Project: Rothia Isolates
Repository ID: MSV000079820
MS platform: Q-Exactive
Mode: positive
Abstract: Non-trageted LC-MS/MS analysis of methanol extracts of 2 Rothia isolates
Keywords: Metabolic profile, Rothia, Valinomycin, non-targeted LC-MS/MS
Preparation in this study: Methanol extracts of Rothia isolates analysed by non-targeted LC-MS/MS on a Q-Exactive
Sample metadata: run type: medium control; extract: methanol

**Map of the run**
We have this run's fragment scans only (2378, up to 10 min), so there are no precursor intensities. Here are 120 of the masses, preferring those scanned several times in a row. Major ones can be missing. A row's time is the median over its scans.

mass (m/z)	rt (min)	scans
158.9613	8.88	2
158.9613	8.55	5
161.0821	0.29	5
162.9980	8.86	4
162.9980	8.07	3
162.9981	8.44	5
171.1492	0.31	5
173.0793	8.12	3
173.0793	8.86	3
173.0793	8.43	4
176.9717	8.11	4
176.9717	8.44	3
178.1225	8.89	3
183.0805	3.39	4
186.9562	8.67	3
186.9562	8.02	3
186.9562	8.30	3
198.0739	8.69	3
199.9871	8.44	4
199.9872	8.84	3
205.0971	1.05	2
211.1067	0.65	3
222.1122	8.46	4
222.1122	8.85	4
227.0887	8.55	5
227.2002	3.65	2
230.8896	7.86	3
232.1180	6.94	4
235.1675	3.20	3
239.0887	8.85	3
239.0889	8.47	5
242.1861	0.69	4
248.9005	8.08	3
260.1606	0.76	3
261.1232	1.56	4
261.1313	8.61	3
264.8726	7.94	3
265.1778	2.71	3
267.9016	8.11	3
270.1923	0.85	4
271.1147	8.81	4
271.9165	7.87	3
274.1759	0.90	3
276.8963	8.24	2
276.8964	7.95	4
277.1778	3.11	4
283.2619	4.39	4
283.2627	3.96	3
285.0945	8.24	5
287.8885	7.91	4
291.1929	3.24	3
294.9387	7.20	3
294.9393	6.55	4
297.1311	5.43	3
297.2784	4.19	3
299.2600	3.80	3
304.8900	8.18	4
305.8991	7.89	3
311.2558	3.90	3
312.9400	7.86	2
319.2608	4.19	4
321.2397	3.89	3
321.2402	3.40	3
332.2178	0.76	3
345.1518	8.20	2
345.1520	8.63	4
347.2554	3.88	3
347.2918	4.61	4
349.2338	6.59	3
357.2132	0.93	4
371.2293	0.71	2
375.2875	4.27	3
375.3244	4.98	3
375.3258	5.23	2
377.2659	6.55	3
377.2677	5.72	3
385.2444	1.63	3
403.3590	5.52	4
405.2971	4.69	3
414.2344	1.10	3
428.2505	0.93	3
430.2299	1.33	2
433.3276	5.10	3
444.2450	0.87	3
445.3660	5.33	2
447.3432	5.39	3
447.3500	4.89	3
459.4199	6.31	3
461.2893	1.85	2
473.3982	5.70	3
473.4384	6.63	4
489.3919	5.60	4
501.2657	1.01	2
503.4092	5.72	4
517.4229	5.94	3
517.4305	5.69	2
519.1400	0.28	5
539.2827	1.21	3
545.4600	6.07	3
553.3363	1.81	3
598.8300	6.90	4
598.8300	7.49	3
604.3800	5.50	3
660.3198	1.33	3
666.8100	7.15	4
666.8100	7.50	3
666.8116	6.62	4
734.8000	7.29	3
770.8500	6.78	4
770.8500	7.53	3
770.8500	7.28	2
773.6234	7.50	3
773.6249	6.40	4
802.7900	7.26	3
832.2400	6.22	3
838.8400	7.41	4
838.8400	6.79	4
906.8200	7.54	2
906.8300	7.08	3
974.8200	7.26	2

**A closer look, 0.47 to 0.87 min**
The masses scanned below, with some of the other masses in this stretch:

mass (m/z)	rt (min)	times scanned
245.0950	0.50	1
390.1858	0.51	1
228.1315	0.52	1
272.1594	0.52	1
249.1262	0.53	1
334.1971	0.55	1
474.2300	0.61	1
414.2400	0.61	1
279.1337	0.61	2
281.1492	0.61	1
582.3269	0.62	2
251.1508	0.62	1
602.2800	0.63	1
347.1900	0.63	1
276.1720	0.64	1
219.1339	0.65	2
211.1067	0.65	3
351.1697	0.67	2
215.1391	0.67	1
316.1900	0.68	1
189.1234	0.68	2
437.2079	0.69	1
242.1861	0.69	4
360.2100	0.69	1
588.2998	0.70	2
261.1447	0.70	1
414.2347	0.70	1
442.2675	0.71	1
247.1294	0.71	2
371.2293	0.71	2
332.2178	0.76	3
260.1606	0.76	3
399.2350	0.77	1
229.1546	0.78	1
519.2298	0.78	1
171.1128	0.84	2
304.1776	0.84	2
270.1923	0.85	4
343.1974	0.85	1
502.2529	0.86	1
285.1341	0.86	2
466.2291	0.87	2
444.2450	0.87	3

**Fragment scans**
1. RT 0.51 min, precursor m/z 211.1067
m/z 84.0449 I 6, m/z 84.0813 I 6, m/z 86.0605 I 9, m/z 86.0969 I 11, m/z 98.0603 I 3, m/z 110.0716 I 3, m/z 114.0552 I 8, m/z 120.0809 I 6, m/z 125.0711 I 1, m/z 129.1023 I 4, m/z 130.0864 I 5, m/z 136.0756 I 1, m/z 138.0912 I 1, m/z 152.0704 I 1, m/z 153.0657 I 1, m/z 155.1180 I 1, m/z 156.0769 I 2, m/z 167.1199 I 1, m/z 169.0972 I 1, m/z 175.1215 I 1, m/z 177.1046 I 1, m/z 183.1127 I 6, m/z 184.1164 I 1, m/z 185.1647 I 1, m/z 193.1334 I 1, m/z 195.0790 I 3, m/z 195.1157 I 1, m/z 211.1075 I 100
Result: Best ion formula, uncertain: C10H15N2O3+. A better scan would help confirm this.
Peak formulas, by exact mass:
84.0449 C4H6NO+
84.0813 C5H10N+
86.0605 C4H8NO+
86.0969 C5H12N+
98.0603 C5H8NO+
114.0552 C5H8NO2+
120.0809 C8H10N+
125.0711 C6H9N2O+
129.1023 C6H13N2O+
130.0864 C6H12NO2+
136.0756 C8H10NO+
138.0912 C8H12NO+
152.0704 C8H10NO2+
153.0657 C7H9N2O2+
155.1180 C8H15N2O+
169.0972 C8H13N2O2+
183.1127 C9H15N2O2+
211.1075 C10H15N2O3+ (precursor)
Candidates for C10H14N2O3 [M+H]+, with the chance of each:
Cyclic-Pro-hyp, O=C1C2CC(O)CN2C(=O)C2CCCN12: 0.19
not listed: 0.81

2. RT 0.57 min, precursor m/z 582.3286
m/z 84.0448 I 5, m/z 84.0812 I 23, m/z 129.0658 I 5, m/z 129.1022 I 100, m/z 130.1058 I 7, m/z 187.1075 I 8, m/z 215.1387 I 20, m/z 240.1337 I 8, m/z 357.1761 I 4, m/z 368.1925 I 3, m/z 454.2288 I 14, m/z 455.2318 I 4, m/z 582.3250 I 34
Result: Low-mass fragments fit 129.1022 C6H13N2O+, 84.0812 C5H10N+. Commonly read as 84.0812 (lysine or pipecolate immonium), though other structures fit.

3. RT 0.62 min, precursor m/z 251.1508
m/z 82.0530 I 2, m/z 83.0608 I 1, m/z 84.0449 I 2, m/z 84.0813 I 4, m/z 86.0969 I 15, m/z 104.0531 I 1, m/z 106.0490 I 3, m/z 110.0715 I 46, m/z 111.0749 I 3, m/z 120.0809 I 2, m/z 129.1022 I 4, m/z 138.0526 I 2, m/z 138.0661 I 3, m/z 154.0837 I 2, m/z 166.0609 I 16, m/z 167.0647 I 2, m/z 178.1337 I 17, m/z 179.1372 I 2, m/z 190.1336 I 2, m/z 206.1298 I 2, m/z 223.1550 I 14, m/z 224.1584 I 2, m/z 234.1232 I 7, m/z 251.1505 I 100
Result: Composition C12H19N4O2+; not identified further. Class: Carboxylic acids and derivatives.
Peak formulas, by exact mass:
84.0813 C5H10N+
86.0969 C5H12N+
110.0715 C5H8N3+
120.0809 C8H10N+
129.1022 C6H13N2O+
138.0661 C6H8N3O+
166.0609 C7H8N3O2+
178.1337 C10H16N3+
223.1550 C11H19N4O+
234.1232 C12H16N3O2+
251.1505 C12H19N4O2+ (precursor)

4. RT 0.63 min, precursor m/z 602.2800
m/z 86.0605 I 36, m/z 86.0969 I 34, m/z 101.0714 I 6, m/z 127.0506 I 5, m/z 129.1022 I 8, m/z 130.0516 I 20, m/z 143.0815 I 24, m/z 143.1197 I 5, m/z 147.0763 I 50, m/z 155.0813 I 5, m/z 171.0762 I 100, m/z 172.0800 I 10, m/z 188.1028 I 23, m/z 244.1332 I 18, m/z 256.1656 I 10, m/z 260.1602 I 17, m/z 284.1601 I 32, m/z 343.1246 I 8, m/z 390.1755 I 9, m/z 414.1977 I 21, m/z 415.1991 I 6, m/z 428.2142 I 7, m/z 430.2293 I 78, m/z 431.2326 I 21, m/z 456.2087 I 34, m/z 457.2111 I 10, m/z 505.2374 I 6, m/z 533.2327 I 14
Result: Low-mass fragments fit 171.0762 C7H11N2O3+, 155.0813 C7H11N2O2+, 147.0763 C5H11N2O3+, 143.0815 C6H11N2O2+, 129.1022 C6H13N2O+, 101.0714 C4H9N2O+, 86.0969 C5H12N+, 86.0605 C4H8NO+. Commonly read as 86.0969 (leucine or isoleucine immonium), though other structures fit.

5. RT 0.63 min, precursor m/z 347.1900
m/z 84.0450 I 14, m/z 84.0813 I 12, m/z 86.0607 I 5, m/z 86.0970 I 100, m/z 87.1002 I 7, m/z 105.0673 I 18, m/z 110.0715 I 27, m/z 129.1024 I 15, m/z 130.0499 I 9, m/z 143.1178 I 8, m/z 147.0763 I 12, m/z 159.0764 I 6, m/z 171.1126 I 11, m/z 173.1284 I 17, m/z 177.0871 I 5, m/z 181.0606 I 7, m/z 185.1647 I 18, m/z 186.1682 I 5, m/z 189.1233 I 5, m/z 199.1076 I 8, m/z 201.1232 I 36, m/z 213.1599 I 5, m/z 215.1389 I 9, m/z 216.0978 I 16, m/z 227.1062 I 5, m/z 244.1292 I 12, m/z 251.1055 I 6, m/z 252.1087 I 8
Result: Low-mass fragments fit 173.1284 C8H17N2O2+, 147.0763 C5H11N2O3+, 143.1178 C7H15N2O+, 130.0499 C5H8NO3+, 129.1024 C6H13N2O+, 110.0715 C5H8N3+, 86.0970 C5H12N+, 84.0813 C5H10N+, 84.0450 C4H6NO+. Commonly read as 110.0715 (histidine immonium), 86.0970 (leucine or isoleucine immonium), though other structures fit.

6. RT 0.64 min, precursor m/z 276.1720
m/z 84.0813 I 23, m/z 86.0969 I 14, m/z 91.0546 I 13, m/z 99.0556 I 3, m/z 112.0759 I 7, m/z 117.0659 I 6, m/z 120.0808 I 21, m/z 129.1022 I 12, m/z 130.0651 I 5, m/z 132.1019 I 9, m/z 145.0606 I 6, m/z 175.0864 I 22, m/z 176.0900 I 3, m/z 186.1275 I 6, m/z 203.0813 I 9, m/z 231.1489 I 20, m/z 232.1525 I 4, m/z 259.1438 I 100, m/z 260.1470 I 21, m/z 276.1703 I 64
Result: Low-mass fragments fit 132.1019 C6H14NO2+, 130.0651 C9H8N+, 129.1022 C6H13N2O+, 120.0808 C8H10N+, 117.0659 C4H9N2O2+, 112.0759 C6H10NO+, 91.0546 C7H7+, 86.0969 C5H12N+, 84.0813 C5H10N+. Commonly read as 120.0808 (phenylalanine immonium), 84.0813 (lysine or pipecolate immonium), though other structures fit.

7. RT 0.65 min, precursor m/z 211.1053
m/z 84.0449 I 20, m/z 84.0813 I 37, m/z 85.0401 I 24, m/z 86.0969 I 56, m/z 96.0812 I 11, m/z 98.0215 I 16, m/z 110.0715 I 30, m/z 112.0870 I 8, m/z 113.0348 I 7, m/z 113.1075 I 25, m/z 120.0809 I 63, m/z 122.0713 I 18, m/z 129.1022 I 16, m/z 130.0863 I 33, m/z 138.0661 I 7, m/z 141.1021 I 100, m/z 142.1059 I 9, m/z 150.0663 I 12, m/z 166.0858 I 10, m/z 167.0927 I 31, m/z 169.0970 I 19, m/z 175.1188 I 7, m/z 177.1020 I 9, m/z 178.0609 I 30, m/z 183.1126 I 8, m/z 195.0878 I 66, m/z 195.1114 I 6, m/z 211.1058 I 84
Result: Likely formula C8H16N2O3 ([M+Na]+, ion C8H16N2NaO3+). Class: Carboxylic acids and derivatives. This ion alone may not settle the call.
Peak formulas, by exact mass:
84.0449 C4H6NO+
84.0813 C5H10N+
85.0401 C3H5N2O+
86.0969 C5H12N+
96.0812 C6H10N+
98.0215 C2H5NNaO2+
113.0348 C4H5N2O2+
113.1075 C6H13N2+
120.0809 C8H10N+
129.1022 C6H13N2O+
130.0863 C6H12NO2+
141.1021 C7H13N2O+
169.0970 C8H13N2O2+
211.1058 C8H16N2NaO3+ (precursor)

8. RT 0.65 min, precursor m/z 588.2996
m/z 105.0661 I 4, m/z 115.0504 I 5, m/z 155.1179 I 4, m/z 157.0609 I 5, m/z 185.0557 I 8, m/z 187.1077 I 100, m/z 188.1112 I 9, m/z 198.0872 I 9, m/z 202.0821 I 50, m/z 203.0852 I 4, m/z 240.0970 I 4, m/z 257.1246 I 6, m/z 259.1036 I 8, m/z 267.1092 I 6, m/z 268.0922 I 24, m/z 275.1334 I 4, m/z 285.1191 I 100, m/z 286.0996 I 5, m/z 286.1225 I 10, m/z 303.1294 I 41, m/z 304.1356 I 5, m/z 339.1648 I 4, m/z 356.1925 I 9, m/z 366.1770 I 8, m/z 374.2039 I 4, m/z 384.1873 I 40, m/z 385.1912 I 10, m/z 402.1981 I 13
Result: Likely formula C24H41N7O10 ([M+H]+, ion C24H42N7O10+). Class: Carboxylic acids and derivatives.
Peak formulas, by exact mass:
115.0504 C4H7N2O2+
155.1179 C8H15N2O+
157.0609 C6H9N2O3+
185.0557 C7H9N2O4+
187.1077 C8H15N2O3+
198.0872 C8H12N3O3+
202.0821 C7H12N3O4+
240.0970 C10H14N3O4+
257.1246 C10H17N4O4+
259.1036 C9H15N4O5+
267.1092 C11H15N4O4+
268.0922 C11H14N3O5+
285.1191 C11H17N4O5+
286.0996 C6H16N5O8+
402.1981 C16H28N5O7+

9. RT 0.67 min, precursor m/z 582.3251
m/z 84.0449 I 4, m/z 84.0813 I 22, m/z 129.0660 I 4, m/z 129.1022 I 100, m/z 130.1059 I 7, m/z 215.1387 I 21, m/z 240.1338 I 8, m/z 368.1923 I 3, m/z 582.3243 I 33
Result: Likely formula C26H43N7O8 ([M+H]+, ion C26H44N7O8+). Class: Polypeptides.
Peak formulas, by exact mass:
84.0813 C5H10N+
129.1022 C6H13N2O+
215.1387 C10H19N2O3+
240.1338 C11H18N3O3+
582.3243 C26H44N7O8+ (precursor)

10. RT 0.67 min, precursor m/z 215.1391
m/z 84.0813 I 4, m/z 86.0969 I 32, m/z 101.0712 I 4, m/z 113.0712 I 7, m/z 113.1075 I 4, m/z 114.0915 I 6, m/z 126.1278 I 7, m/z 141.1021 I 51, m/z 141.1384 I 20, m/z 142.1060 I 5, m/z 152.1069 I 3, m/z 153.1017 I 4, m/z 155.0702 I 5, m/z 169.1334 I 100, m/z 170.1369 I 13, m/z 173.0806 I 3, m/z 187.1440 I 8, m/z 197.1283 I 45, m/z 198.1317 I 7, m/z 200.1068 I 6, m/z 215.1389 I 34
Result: Composition C10H19N2O3+; not identified further.
Peak formulas, by exact mass:
86.0969 C5H12N+
113.0712 C5H9N2O+
114.0915 C6H12NO+
126.1278 C8H16N+
141.1021 C7H13N2O+
141.1384 C8H17N2+
155.0702 C8H11O3+
169.1334 C9H17N2O+
187.1440 C9H19N2O2+
197.1283 C10H17N2O2+
215.1389 C10H19N2O3+ (precursor)

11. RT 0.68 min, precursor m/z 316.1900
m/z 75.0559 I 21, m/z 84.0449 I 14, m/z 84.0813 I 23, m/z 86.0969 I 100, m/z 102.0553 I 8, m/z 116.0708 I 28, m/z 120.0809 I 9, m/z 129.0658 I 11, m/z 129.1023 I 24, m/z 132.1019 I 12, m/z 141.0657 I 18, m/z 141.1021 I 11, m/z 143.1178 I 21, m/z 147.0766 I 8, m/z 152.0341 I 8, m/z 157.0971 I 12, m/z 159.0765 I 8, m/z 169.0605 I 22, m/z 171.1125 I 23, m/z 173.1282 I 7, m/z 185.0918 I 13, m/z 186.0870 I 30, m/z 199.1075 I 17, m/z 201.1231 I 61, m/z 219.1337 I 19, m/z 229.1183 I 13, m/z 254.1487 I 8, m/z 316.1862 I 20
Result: Low-mass fragments fit 143.1178 C7H15N2O+, 141.1021 C7H13N2O+, 132.1019 C6H14NO2+, 129.1023 C6H13N2O+, 120.0809 C8H10N+, 116.0708 C5H10NO2+, 102.0553 C4H8NO2+, 86.0969 C5H12N+, 84.0813 C5H10N+, 84.0449 C4H6NO+, 75.0559 C2H7N2O+. Commonly read as 86.0969 (leucine or isoleucine immonium), 84.0813 (lysine or pipecolate immonium), though other structures fit.

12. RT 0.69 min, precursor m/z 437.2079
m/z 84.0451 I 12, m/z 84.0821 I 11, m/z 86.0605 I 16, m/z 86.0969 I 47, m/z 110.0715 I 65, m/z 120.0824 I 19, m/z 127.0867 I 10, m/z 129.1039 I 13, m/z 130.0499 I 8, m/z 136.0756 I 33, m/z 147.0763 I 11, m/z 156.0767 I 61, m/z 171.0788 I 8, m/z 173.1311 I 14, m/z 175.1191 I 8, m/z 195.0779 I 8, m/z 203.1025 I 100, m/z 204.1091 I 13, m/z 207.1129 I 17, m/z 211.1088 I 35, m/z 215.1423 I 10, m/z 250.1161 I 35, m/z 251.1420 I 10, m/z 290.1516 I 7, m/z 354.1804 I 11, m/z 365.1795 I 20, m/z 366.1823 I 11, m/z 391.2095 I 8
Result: Low-mass fragments fit 156.0767 C6H10N3O2+, 147.0763 C5H11N2O3+, 136.0756 C8H10NO+, 130.0499 C5H8NO3+, 127.0867 C6H11N2O+, 110.0715 C5H8N3+, 86.0969 C5H12N+, 86.0605 C4H8NO+. Commonly read as 136.0756 (tyrosine immonium), 110.0715 (histidine immonium), 86.0969 (leucine or isoleucine immonium), though other structures fit.

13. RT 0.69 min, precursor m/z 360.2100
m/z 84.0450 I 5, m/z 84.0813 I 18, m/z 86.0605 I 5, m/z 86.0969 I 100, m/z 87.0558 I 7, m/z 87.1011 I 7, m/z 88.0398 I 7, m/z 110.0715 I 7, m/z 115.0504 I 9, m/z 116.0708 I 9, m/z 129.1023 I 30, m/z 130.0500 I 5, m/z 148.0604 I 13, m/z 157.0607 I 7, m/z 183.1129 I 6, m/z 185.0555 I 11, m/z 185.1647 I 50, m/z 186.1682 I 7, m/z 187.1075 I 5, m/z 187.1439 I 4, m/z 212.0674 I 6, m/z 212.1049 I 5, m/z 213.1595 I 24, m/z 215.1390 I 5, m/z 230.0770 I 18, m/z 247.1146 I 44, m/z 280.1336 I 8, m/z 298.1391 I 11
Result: Low-mass fragments fit 157.0607 C6H9N2O3+, 148.0604 C5H10NO4+, 130.0500 C5H8NO3+, 129.1023 C6H13N2O+, 116.0708 C5H10NO2+, 115.0504 C4H7N2O2+, 110.0715 C5H8N3+, 88.0398 C3H6NO2+, 87.0558 C3H7N2O+, 86.0969 C5H12N+, 86.0605 C4H8NO+, 84.0813 C5H10N+. Commonly read as 84.0813 (lysine or pipecolate immonium), though other structures fit. Ranked ion formulas (unconfirmed): C20H30N3OS+, score 0.25.

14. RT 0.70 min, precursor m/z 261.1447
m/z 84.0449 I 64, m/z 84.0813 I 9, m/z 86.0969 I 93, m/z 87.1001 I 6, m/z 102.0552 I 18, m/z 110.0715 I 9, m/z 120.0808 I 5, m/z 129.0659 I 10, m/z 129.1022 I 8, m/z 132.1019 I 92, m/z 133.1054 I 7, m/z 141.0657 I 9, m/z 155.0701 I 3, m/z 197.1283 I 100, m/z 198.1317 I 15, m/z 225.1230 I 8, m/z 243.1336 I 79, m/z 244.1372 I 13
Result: Likely formula C11H20N2O5 ([M+H]+, ion C11H21N2O5+). Class: Carboxylic acids and derivatives.
Peak formulas, by exact mass:
84.0449 C4H6NO+
84.0813 C5H10N+
86.0969 C5H12N+
102.0552 C4H8NO2+
120.0808 C8H10N+
129.0659 C5H9N2O2+
129.1022 C6H13N2O+
132.1019 C6H14NO2+
141.0657 C6H9N2O2+
197.1283 C10H17N2O2+
225.1230 C11H17N2O3+
243.1336 C11H19N2O4+
Candidates for C11H20N2O5 [M+H]+, with the chance of each:
glutamylisoleucine, CCC(C)C(NC(=O)C(N)CCC(=O)O)C(=O)O: 0.43
Glu-Leu, CC(C)CC(NC(=O)C(N)CCC(=O)O)C(=O)O: 0.03
gamma-Glu-Ile, CCC(C)C(NC(=O)CCC(N)C(=O)O)C(=O)O: 0.03
not listed: 0.51

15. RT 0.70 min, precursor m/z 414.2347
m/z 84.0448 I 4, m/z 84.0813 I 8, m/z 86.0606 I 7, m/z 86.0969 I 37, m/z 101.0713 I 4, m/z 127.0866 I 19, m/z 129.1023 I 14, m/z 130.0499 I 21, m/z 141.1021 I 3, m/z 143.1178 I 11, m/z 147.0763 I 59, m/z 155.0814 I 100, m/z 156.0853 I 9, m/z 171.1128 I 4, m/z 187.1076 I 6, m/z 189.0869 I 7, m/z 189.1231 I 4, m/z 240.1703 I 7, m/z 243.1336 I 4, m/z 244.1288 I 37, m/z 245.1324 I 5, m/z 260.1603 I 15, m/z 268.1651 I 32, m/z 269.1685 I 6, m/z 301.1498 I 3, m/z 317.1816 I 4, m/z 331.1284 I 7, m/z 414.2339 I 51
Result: [M+H]+ of C18H31N5O6; a weak lead is CC(C)CC(NC(=O)CNC(=O)C1CCCN1)C(=O)NC(CCC(N)=O)C(=O)O or something close to it.
Peak formulas, by exact mass:
84.0448 C4H6NO+
84.0813 C5H10N+
86.0606 C4H8NO+
86.0969 C5H12N+
127.0866 C6H11N2O+
129.1023 C6H13N2O+
130.0499 C5H8NO3+
143.1178 C7H15N2O+
147.0763 C5H11N2O3+
155.0814 C7H11N2O2+
187.1076 C8H15N2O3+
189.0869 C7H13N2O4+
240.1703 C12H22N3O2+
244.1288 C10H18N3O4+
260.1603 C11H22N3O4+
268.1651 C13H22N3O3+
414.2339 C18H32N5O6+ (precursor)
Candidates for C18H31N5O6 [M+H]+, with the chance of each:
CC(C)CC(NC(=O)CNC(=O)C1CCCN1)C(=O)NC(CCC(N)=O)C(=O)O: 0.23
CCC(C)C(NC(=O)CNC(=O)C1CCCN1)C(=O)NC(CCC(N)=O)C(=O)O (in silico): 0.04
not listed: 0.73

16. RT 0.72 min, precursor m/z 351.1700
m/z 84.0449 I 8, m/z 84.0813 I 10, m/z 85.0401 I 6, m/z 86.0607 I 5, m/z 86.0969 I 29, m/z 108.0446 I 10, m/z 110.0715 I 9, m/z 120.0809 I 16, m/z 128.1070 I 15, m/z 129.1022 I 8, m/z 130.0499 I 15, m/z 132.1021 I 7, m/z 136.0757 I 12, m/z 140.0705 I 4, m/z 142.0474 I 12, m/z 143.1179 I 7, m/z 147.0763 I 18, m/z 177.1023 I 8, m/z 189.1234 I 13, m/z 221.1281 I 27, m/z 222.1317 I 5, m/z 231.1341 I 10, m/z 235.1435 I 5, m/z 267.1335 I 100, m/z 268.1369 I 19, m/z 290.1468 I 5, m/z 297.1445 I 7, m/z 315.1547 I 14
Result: Low-mass fragments fit 147.0763 C5H11N2O3+, 143.1179 C7H15N2O+, 136.0757 C8H10NO+, 132.1021 C6H14NO2+, 130.0499 C5H8NO3+, 129.1022 C6H13N2O+, 128.1070 C7H14NO+, 120.0809 C8H10N+, 110.0715 C5H8N3+, 108.0446 C6H6NO+, 86.0969 C5H12N+, 85.0401 C3H5N2O+, 84.0813 C5H10N+, 84.0449 C4H6NO+. Commonly read as 120.0809 (phenylalanine immonium), 86.0969 (leucine or isoleucine immonium), though other structures fit.

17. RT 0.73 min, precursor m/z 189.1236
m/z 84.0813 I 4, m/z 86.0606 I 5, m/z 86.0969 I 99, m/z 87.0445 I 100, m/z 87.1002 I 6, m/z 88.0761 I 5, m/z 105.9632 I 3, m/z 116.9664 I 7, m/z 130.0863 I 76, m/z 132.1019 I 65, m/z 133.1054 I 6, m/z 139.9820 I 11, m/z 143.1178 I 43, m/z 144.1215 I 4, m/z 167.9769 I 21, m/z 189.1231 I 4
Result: Composition C8H17N2O3+; not identified further.
Peak formulas, by exact mass:
86.0606 C4H8NO+
86.0969 C5H12N+
87.0445 C4H7O2+
88.0761 C4H10NO+
130.0863 C6H12NO2+
132.1019 C6H14NO2+
143.1178 C7H15N2O+
189.1231 C8H17N2O3+ (precursor)

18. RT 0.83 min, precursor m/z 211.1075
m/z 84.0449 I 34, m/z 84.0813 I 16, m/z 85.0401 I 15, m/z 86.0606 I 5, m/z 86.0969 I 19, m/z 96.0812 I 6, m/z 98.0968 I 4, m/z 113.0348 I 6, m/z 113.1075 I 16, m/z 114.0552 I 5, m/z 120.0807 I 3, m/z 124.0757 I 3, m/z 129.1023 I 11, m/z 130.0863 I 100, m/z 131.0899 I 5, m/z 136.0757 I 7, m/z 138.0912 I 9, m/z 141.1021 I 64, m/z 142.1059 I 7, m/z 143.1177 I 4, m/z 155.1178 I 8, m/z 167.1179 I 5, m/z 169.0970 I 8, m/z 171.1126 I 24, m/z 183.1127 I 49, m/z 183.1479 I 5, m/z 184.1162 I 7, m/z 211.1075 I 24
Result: Best ion formula, uncertain: C10H15N2O3+.
Peak formulas, by exact mass:
84.0449 C4H6NO+
84.0813 C5H10N+
85.0401 C3H5N2O+
86.0606 C4H8NO+
86.0969 C5H12N+
96.0812 C6H10N+
113.0348 C4H5N2O2+
113.1075 C6H13N2+
114.0552 C5H8NO2+
129.1023 C6H13N2O+
130.0863 C6H12NO2+
136.0757 C8H10NO+
138.0912 C8H12NO+
141.1021 C7H13N2O+
155.1178 C8H15N2O+
167.1179 C9H15N2O+
169.0970 C8H13N2O2+
183.1127 C9H15N2O2+
211.1075 C10H15N2O3+ (precursor)

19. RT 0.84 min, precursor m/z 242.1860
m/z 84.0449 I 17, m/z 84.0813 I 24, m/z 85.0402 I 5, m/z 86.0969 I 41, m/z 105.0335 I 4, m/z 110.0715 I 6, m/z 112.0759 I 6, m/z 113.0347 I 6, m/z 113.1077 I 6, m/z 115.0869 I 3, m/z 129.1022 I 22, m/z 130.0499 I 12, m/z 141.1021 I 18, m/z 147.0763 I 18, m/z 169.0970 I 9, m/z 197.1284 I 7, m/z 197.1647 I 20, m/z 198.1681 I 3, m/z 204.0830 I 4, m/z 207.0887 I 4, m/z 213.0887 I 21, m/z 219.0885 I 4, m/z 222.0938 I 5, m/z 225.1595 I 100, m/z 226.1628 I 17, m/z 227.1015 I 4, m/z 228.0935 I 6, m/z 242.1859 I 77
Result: Likely formula C12H23N3O2 ([M+H]+, ion C12H24N3O2+).
Peak formulas, by exact mass:
84.0449 C4H6NO+
84.0813 C5H10N+
85.0402 C3H5N2O+
86.0969 C5H12N+
105.0335 C7H5O+
110.0715 C5H8N3+
112.0759 C6H10NO+
113.0347 C4H5N2O2+
113.1077 C6H13N2+
129.1022 C6H13N2O+
141.1021 C7H13N2O+
169.0970 C8H13N2O2+
197.1284 C10H17N2O2+
197.1647 C11H21N2O+
225.1595 C12H21N2O2+
242.1859 C12H24N3O2+ (precursor)
Candidates for C12H23N3O2 [M+H]+, with the chance of each:
3-(4-aminobutyl)-6-(2-methylpropyl)piperazine-2,5-dione, CC(C)CC1NC(=O)C(CCCCN)NC1=O: 0.40
3-(4-aminobutyl)-6-[(2S)-butan-2-yl]piperazine-2,5-dione, CCC(C)C1NC(=O)C(CCCCN)NC1=O (in silico): 0.10
not listed: 0.50

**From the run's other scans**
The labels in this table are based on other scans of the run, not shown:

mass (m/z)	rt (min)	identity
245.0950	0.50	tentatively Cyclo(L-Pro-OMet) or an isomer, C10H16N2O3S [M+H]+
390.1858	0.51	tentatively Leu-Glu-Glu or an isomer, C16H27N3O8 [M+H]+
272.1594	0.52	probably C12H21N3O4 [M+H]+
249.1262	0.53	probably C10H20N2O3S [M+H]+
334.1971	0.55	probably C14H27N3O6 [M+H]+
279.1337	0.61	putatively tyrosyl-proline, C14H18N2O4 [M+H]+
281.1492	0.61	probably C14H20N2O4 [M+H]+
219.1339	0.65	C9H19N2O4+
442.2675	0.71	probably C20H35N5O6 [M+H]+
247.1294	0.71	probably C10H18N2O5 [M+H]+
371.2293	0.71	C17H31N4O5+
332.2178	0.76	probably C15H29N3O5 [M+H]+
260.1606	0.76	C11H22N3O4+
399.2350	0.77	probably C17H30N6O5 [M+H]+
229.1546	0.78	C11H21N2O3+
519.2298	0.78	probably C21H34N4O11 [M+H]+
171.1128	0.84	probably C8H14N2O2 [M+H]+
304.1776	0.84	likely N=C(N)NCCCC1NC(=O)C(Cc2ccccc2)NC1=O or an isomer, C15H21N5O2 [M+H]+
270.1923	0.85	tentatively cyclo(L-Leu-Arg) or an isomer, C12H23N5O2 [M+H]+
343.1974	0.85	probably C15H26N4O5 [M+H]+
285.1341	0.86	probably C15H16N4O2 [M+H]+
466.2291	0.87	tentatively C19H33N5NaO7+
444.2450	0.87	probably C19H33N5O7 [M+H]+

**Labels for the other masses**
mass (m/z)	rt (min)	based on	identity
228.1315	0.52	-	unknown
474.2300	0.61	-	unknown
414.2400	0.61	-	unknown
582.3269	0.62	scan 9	probably C26H43N7O8 [M+H]+
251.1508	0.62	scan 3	C12H19N4O2+
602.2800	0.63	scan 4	unknown
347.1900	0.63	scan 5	unknown
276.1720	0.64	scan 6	unknown
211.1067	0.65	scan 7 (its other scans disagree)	probably C8H16N2O3 [M+Na]+
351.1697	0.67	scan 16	unknown
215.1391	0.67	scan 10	C10H19N2O3+
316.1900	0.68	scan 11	unknown
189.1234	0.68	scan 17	C8H17N2O3+
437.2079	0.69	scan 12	unknown
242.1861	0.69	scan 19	probably C12H23N3O2 [M+H]+
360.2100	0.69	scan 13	unknown
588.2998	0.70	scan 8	probably C24H41N7O10 [M+H]+
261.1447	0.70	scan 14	probably C11H20N2O5 [M+H]+
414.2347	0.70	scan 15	tentatively CC(C)CC(NC(=O)CNC(=O)C1CCCN1)C(=O)NC(CCC(N)=O)C(=O)O or an isomer, C18H31N5O6 [M+H]+
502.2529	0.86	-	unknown